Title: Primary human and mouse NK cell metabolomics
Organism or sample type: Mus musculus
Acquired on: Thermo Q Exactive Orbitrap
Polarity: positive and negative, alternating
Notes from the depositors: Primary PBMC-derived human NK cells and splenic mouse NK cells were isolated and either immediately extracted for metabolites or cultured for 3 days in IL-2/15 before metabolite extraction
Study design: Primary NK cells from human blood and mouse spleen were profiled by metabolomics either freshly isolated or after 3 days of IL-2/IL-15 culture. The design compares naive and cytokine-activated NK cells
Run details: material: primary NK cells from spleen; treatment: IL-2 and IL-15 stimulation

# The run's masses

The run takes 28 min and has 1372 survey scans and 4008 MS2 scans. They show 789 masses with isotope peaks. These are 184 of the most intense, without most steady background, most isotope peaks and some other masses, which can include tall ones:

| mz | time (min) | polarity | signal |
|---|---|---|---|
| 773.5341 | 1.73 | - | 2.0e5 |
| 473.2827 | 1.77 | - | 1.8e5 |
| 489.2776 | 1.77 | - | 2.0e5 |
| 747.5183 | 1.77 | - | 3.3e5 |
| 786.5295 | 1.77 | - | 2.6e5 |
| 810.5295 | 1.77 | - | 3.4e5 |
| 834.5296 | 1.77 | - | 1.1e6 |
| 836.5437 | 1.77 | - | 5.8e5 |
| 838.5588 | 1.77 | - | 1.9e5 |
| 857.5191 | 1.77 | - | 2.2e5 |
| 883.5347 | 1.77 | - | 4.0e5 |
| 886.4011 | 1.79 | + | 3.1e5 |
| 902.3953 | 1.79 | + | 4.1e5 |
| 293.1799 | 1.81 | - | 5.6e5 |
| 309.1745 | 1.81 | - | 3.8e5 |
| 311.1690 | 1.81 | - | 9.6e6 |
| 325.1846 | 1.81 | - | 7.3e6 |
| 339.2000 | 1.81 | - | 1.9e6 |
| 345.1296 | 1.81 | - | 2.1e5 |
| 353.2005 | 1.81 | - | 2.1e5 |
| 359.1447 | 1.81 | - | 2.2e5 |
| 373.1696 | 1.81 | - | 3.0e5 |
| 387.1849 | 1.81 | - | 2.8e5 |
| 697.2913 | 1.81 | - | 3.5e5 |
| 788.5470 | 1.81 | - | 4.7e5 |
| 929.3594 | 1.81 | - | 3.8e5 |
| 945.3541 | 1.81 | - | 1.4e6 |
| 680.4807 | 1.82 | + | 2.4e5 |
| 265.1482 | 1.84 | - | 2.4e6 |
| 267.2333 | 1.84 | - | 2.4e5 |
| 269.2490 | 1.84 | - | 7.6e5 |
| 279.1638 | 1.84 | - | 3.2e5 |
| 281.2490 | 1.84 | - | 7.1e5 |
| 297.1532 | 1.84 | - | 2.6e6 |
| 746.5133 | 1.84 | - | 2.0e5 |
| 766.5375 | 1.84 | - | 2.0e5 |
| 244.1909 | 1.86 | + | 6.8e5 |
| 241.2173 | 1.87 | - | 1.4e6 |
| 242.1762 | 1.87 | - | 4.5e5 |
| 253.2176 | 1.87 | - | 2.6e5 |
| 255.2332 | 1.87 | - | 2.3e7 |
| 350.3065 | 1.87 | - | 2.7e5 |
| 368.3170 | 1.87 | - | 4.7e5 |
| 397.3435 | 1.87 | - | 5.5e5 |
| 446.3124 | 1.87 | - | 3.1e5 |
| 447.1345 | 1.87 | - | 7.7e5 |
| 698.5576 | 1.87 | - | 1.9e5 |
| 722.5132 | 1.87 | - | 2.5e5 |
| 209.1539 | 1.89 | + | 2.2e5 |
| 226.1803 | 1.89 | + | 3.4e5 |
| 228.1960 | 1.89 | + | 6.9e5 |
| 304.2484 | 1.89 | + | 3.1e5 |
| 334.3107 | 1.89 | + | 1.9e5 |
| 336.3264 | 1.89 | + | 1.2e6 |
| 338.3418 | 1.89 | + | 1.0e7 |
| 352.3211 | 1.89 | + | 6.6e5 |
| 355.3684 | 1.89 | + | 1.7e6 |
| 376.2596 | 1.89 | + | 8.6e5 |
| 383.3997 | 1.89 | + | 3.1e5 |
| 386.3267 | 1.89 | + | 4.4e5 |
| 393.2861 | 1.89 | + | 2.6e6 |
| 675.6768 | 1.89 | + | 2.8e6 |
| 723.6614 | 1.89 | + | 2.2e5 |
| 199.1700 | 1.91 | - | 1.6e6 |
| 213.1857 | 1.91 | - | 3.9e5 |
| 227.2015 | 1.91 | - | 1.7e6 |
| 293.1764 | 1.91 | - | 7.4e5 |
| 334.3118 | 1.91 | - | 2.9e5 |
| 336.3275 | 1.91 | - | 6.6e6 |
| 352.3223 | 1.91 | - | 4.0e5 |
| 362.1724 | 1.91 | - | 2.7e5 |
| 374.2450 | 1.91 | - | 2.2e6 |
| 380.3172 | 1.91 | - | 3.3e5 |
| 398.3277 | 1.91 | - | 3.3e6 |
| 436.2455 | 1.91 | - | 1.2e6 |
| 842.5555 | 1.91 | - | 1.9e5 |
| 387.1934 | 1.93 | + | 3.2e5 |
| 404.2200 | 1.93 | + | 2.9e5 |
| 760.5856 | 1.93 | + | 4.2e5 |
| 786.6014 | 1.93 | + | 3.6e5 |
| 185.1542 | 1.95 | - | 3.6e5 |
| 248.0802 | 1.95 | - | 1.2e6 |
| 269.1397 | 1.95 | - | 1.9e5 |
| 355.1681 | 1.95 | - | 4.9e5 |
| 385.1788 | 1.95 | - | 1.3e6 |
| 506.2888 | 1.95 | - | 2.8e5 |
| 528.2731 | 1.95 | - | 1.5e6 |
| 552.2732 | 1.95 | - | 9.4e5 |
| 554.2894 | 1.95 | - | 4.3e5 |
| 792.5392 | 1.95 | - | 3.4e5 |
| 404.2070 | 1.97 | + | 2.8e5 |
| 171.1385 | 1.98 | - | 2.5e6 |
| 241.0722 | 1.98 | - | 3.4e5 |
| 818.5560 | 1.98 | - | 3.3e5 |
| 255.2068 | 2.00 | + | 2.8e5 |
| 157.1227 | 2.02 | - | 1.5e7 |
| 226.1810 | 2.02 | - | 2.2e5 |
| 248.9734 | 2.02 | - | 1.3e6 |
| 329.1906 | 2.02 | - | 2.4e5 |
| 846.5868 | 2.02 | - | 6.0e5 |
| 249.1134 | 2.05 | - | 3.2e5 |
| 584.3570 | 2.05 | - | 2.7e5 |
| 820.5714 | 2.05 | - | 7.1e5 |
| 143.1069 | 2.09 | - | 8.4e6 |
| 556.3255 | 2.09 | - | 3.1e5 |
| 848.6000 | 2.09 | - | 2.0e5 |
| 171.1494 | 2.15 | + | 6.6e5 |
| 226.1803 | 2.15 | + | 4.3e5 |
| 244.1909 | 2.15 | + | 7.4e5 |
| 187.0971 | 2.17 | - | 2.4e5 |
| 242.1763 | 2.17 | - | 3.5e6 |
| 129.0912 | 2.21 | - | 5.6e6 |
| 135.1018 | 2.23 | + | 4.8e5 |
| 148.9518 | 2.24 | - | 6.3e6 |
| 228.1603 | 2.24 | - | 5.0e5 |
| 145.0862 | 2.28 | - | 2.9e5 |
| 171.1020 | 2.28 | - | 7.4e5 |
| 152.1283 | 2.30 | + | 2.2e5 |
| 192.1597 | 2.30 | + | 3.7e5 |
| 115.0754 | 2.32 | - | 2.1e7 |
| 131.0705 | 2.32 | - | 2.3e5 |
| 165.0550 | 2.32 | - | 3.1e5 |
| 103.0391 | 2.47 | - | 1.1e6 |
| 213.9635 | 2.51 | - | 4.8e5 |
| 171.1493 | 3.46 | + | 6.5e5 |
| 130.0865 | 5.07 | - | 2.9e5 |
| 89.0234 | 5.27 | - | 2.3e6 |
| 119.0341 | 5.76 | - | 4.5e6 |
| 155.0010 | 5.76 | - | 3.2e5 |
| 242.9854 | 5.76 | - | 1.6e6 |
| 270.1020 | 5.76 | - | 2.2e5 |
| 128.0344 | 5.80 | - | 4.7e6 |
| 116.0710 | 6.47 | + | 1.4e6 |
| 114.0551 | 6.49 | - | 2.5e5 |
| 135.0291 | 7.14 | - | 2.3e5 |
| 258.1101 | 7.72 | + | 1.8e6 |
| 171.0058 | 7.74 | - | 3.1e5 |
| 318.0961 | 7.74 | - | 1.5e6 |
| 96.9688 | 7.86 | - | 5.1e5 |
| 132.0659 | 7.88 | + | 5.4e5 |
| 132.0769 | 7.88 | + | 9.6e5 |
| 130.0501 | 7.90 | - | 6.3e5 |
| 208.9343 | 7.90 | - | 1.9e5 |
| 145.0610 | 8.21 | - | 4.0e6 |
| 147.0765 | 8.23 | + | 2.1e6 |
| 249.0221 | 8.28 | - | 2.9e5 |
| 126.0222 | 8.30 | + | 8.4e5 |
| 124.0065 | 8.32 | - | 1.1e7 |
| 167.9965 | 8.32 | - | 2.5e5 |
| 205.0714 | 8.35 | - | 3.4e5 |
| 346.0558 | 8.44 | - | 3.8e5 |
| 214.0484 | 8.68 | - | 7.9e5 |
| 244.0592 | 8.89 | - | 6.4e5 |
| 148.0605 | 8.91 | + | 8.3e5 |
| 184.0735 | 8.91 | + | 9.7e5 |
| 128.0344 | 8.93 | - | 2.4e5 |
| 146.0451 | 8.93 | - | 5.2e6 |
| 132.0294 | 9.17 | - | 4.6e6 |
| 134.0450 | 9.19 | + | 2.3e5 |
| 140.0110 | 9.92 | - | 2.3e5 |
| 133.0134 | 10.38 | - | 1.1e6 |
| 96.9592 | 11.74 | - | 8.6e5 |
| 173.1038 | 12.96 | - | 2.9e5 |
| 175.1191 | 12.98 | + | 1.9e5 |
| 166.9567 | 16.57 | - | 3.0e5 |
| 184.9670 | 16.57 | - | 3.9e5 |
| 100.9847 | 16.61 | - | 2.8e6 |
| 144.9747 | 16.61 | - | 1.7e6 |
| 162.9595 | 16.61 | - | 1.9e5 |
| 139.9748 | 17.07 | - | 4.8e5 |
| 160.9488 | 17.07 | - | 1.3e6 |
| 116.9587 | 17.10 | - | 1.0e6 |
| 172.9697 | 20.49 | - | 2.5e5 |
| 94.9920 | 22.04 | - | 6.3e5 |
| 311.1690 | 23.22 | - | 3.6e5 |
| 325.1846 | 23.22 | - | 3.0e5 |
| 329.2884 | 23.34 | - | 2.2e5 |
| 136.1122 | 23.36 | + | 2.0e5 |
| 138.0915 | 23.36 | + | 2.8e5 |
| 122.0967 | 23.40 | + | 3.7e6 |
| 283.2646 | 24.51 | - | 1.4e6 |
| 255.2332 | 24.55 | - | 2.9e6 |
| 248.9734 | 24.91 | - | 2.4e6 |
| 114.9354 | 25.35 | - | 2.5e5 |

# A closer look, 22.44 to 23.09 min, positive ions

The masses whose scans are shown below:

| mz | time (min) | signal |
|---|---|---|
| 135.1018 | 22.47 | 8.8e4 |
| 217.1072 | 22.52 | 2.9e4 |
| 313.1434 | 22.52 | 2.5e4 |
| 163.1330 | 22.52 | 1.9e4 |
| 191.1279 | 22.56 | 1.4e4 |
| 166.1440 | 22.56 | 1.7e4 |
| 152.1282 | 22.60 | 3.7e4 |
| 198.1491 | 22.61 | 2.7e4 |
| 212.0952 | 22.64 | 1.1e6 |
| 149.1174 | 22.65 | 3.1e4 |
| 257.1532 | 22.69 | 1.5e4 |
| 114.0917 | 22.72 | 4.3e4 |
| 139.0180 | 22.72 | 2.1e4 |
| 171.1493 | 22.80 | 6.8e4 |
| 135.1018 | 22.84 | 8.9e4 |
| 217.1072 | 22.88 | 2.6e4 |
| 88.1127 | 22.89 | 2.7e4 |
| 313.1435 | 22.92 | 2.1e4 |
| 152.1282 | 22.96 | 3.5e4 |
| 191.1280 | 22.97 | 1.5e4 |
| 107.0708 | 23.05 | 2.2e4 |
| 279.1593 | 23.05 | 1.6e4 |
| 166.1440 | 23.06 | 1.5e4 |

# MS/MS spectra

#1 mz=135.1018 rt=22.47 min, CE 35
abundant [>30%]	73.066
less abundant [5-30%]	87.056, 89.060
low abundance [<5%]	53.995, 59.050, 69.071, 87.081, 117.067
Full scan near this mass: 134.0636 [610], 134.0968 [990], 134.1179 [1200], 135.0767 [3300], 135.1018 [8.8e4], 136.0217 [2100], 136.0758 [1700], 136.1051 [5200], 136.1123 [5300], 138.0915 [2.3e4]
Tentatively 2-(2-Ethoxyethoxy)ethanol, CCOCCOCCO or a related isomer (C6H14O3, [M+H]+). (p = 0.53). Likely class: Organooxygen compounds.
Peaks:
73.066: C4H9O+
89.060: C4H9O2+
Ranked candidates for C6H14O3 [M+H]+:
2-(2-Ethoxyethoxy)ethanol, CCOCCOCCO: 0.47
something else: 0.53

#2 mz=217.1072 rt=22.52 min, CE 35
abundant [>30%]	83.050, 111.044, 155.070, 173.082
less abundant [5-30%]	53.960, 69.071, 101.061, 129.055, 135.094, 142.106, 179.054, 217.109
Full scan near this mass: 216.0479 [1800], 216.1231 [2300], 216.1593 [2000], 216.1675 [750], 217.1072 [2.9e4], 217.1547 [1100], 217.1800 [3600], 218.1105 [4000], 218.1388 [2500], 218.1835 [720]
C10H17O5+; most likely C10H16O5 as [M+H]+. No structure assigned. A better scan would help confirm this. (p = 0.76).
Peaks:
69.071: C5H9+
83.050: C5H7O+
101.061: C5H9O2+
111.044: C6H7O2+
129.055: C6H9O3+
155.070: C8H11O3+
173.082: C8H13O4+
217.109: C10H17O5+ (precursor)

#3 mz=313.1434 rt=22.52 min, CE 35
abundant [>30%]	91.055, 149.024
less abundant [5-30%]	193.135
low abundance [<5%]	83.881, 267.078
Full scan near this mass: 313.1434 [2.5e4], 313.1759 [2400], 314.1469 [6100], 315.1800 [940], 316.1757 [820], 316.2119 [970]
Likely Benzyl butyl phthalate, CCCCOC(=O)c1ccccc1C(=O)OCc1ccccc1 or a close isomer (C19H20O4, [M+H]+). (p = 0.86).
Peaks:
91.055: C7H7+
149.024: C8H5O3+

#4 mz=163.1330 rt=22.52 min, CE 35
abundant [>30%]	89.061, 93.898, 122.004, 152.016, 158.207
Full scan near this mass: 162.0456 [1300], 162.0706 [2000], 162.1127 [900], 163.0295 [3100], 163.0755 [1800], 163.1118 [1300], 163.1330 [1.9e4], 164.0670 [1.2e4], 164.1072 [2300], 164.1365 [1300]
Best ion formula, uncertain: C8H19O3+. Some main peaks are unassigned, so the spectrum may be mixed.

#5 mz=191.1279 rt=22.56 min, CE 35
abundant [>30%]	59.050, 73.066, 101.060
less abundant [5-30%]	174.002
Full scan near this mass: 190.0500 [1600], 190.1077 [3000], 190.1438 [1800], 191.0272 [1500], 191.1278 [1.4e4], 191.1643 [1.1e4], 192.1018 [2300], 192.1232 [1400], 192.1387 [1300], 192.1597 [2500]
C9H19O4+; most likely C9H18O4 as [M+H]+. No structure assigned. (p = 0.89) The spectrum may be mixed.
Peaks:
59.050: C3H7O+
73.066: C4H9O+
101.060: C5H9O2+

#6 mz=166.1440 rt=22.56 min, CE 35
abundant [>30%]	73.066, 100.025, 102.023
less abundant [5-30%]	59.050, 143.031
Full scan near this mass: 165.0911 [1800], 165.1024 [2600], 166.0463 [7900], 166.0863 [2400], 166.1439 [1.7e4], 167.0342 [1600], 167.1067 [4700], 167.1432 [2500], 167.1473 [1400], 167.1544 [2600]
C7H20NO3+; most likely C7H16O3 as [M+NH4]+. No structure assigned.

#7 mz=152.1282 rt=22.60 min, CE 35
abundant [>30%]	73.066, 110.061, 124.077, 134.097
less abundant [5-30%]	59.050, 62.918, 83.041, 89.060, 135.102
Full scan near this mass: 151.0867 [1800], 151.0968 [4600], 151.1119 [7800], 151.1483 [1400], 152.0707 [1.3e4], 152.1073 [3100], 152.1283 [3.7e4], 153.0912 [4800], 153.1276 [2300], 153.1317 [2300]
Tentatively 2-(2-Ethoxyethoxy)ethanol, CCOCCOCCO or a related isomer (C6H14O3, [M+NH4]+).

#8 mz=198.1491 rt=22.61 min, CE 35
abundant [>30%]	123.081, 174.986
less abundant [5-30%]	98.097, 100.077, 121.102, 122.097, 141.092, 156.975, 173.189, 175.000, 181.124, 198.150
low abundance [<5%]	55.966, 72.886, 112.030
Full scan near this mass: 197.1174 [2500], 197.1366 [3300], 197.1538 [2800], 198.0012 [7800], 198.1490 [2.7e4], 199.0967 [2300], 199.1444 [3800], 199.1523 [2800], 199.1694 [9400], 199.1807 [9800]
Ion formula C11H20NO2+; adduct and structure open. (p = 0.99).
Peaks:
98.097: C6H12N+
100.077: C5H10NO+
121.102: C9H13+
122.097: C8H12N+
123.081: C8H11O+
141.092: C8H13O2+
181.124: C11H17O2+
198.150: C11H20NO2+ (precursor)

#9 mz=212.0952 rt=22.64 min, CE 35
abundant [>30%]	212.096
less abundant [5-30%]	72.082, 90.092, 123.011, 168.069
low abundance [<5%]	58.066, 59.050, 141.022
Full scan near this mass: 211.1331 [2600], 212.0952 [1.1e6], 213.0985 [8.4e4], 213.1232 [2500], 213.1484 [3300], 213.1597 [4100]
Ion formula C7H18NO4S+; adduct and structure open. (p = 1.00).
Peaks:
58.066: C3H8N+
59.050: C3H7O+
72.082: C4H10N+
90.092: C4H12NO+
123.011: C3H7O3S+
168.069: C5H14NO3S+
212.096: C7H18NO4S+ (precursor)

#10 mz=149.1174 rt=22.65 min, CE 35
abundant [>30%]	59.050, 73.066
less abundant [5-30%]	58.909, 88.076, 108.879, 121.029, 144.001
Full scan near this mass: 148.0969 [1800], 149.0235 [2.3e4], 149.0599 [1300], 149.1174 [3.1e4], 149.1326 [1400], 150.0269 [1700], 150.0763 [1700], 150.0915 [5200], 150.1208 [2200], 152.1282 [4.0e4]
Best ion formula, uncertain: C7H17O3+. The call may need more than this one scan. (p = 0.83).
Peaks:
59.050: C3H7O+
73.066: C4H9O+
Ranked candidates for C7H16O3 [M+H]+:
1-(1-methoxypropan-2-yloxy)propan-2-ol, COCC(C)OCC(C)O: 0.15
something else: 0.85

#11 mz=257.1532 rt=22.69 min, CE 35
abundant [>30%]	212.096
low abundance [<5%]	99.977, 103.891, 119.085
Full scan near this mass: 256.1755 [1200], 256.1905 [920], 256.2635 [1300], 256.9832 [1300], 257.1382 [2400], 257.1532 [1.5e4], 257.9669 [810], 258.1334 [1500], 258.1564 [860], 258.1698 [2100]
Best ion formula, uncertain: C12H21N2O4+. Another ion of the same compound would help confirm this. Some main peaks are unassigned, so the spectrum may be mixed.

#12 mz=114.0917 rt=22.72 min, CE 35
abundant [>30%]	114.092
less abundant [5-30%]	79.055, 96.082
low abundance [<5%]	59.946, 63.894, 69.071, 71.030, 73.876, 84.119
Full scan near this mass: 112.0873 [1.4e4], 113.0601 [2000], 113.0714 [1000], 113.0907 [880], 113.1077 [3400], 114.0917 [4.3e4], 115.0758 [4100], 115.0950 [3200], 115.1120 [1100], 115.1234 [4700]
C6H12NO+; most likely C6H11NO as [M+H]+. No structure assigned. (p = 0.85).
Peaks:
69.071: C5H9+
79.055: C6H7+
96.082: C6H10N+
114.092: C6H12NO+ (precursor)
Ranked candidates for C6H11NO [M+H]+:
Caprolactam, OC1=NCCCCC1: 0.34
something else: 0.66

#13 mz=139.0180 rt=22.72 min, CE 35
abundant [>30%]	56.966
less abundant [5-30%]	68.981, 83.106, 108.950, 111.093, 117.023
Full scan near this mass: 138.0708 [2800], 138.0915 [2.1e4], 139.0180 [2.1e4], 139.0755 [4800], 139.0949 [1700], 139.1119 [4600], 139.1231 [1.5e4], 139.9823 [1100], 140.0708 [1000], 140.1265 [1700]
Reads as inorganic or metal-containing ion. (p = 0.65) The spectrum may be mixed.

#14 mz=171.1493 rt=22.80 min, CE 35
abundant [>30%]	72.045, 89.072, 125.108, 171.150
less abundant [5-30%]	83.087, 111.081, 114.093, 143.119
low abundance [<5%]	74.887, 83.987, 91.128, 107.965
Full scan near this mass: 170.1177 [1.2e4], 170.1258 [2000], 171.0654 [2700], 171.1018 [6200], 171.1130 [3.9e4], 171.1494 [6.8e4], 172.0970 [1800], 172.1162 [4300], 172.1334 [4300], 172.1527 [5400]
C9H19N2O+; most likely C9H18N2O as [M+H]+. No structure assigned. (p = 0.84).
Peaks:
72.045: C3H6NO+
83.087: C6H11+
89.072: C3H9N2O+
111.081: C7H11O+
114.093: C6H12NO+
125.108: C7H13N2+
143.119: C7H15N2O+
171.150: C9H19N2O+ (precursor)

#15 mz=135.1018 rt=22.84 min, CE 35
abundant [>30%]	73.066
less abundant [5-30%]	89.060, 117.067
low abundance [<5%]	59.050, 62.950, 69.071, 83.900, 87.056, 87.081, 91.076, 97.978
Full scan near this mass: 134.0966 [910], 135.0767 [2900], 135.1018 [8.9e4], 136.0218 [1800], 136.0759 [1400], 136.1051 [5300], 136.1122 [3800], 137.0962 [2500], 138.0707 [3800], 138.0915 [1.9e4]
Tentatively 2-(2-Ethoxyethoxy)ethanol, CCOCCOCCO or a related isomer (C6H14O3, [M+H]+). (p = 0.52). Likely class: Organooxygen compounds.
Peaks:
59.050: C3H7O+
73.066: C4H9O+
89.060: C4H9O2+
Ranked candidates for C6H14O3 [M+H]+:
2-(2-Ethoxyethoxy)ethanol, CCOCCOCCO: 0.47
something else: 0.53

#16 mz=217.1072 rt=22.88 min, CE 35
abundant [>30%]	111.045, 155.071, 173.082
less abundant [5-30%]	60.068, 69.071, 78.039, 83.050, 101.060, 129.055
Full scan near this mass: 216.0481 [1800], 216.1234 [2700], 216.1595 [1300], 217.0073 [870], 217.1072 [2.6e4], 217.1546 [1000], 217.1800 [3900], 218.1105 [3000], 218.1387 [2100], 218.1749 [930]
Tentatively Lactone G (AA-DEG), O=C1CCCCC(=O)OCCOCCO1 or a related isomer (C10H16O5, [M+H]+). (p = 0.60).
Peaks:
69.071: C5H9+
83.050: C5H7O+
101.060: C5H9O2+
111.045: C6H7O2+
129.055: C6H9O3+
155.071: C8H11O3+
173.082: C8H13O4+
Ranked candidates for C10H16O5 [M+H]+:
Lactone G (AA-DEG), O=C1CCCCC(=O)OCCOCCO1: 0.30
something else: 0.70

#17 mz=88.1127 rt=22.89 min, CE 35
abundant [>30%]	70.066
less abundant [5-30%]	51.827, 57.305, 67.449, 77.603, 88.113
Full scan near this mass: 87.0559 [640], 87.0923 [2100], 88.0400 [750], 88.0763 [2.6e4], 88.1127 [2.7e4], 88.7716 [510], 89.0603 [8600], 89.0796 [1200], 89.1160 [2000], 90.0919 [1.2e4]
Best ion formula, uncertain: C5H14N+. A better scan would help confirm this. The spectrum may be mixed.

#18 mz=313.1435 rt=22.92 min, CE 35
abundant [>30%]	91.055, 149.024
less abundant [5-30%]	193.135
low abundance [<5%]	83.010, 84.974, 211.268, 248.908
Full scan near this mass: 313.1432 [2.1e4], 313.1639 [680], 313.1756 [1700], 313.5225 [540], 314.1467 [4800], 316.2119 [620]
Likely Benzyl butyl phthalate, CCCCOC(=O)c1ccccc1C(=O)OCc1ccccc1 or a close isomer (C19H20O4, [M+H]+). (p = 0.86). Likely class: Benzene and substituted derivatives.
Peaks:
91.055: C7H7+
149.024: C8H5O3+

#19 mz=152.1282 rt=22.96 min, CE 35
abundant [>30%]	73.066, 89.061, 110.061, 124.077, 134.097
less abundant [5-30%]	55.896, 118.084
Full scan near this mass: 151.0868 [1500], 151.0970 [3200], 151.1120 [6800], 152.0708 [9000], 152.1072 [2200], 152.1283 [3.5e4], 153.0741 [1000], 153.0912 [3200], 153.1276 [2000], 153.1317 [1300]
Tentatively 2-(2-Ethoxyethoxy)ethanol, CCOCCOCCO or a related isomer (C6H14O3, [M+NH4]+).

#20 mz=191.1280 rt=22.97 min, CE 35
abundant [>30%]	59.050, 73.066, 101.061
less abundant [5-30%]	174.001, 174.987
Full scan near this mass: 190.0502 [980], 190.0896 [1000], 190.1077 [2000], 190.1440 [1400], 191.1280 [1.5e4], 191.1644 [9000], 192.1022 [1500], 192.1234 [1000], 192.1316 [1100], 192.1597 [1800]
C9H19O4+; most likely C9H18O4 as [M+H]+. No structure assigned. (p = 0.89).
Peaks:
59.050: C3H7O+
73.066: C4H9O+
101.061: C5H9O2+

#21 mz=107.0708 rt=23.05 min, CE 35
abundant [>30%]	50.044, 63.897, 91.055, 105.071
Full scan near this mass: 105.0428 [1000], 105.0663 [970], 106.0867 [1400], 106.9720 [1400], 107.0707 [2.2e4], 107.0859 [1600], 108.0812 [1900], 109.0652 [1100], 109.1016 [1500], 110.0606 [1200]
Best ion formula, uncertain: C4H11O3+. Some main peaks are unassigned, so the spectrum may be mixed.

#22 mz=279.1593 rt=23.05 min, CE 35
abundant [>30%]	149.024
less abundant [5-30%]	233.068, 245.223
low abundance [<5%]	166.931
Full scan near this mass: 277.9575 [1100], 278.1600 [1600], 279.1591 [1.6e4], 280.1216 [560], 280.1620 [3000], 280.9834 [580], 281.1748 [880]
C16H23O4+; most likely C16H22O4 as [M+H]+. No structure assigned. (p = 0.71). Likely class: Benzene and substituted derivatives.
Peaks:
149.024: C8H5O3+

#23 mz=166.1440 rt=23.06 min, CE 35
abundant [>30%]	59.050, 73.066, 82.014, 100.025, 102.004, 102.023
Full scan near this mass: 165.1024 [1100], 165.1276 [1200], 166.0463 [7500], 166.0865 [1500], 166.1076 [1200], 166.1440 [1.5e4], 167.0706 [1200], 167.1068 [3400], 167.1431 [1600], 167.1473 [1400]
C7H20NO3+; most likely C7H16O3 as [M+NH4]+. No structure assigned. Some main peaks are unassigned, so the spectrum may be mixed.

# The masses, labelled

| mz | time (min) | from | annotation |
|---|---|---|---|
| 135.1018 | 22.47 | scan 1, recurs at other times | tentatively 2-(2-Ethoxyethoxy)ethanol or an isomer, C6H14O3 [M+H]+, usually a lab contaminant (perhaps background, or a peak's tail) |
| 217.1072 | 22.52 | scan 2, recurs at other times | probably C10H16O5 [M+H]+ (perhaps background, or a peak's tail) |
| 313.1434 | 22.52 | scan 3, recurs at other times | likely Benzyl butyl phthalate or an isomer, C19H20O4 [M+H]+, usually a lab contaminant (perhaps background, or a peak's tail) |
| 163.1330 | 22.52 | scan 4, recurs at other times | tentatively C8H19O3+ (the spectrum may be mixed) (perhaps background, or a peak's tail) |
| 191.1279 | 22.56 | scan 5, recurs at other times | probably C9H18O4 [M+H]+ (the spectrum may be mixed) (perhaps background, or a peak's tail) |
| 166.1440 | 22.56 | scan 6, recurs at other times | probably C7H16O3 [M+NH4]+ (perhaps background, or a peak's tail) |
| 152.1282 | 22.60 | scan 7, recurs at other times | tentatively 2-(2-Ethoxyethoxy)ethanol or an isomer, C6H14O3 [M+NH4]+, usually a lab contaminant (perhaps background, or a peak's tail) |
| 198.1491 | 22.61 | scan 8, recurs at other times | C11H20NO2+ (perhaps background, or a peak's tail) |
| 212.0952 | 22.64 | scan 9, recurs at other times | C7H18NO4S+ (perhaps background, or a peak's tail) |
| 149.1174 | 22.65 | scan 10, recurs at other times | tentatively C7H17O3+ (perhaps background, or a peak's tail) |
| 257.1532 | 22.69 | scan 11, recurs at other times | tentatively C12H21N2O4+ (the spectrum may be mixed) (perhaps background, or a peak's tail) |
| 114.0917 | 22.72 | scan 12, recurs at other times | probably C6H11NO [M+H]+ (perhaps background, or a peak's tail) |
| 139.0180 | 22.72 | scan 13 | probably an inorganic or metal-containing ion |
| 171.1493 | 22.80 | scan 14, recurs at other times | probably C9H18N2O [M+H]+ (perhaps background, or a peak's tail) |
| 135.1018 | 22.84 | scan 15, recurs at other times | tentatively 2-(2-Ethoxyethoxy)ethanol or an isomer, C6H14O3 [M+H]+, usually a lab contaminant (perhaps background, or a peak's tail) |
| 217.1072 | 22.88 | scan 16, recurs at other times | tentatively Lactone G (AA-DEG) or an isomer, C10H16O5 [M+H]+, usually a lab contaminant (perhaps background, or a peak's tail) |
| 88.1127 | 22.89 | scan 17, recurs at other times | tentatively C5H14N+ (the spectrum may be mixed) (perhaps background, or a peak's tail) |
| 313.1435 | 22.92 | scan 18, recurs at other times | likely Benzyl butyl phthalate or an isomer, C19H20O4 [M+H]+, usually a lab contaminant (perhaps background, or a peak's tail) |
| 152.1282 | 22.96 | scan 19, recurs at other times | tentatively 2-(2-Ethoxyethoxy)ethanol or an isomer, C6H14O3 [M+NH4]+, usually a lab contaminant (perhaps background, or a peak's tail) |
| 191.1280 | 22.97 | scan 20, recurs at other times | probably C9H18O4 [M+H]+ (perhaps background, or a peak's tail) |
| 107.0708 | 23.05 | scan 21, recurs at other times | tentatively C4H11O3+ (the spectrum may be mixed) (perhaps background, or a peak's tail) |
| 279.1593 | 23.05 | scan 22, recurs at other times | probably C16H22O4 [M+H]+ (perhaps background, or a peak's tail) |
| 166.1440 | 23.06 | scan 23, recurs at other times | probably C7H16O3 [M+NH4]+ (the spectrum may be mixed) (perhaps background, or a peak's tail) |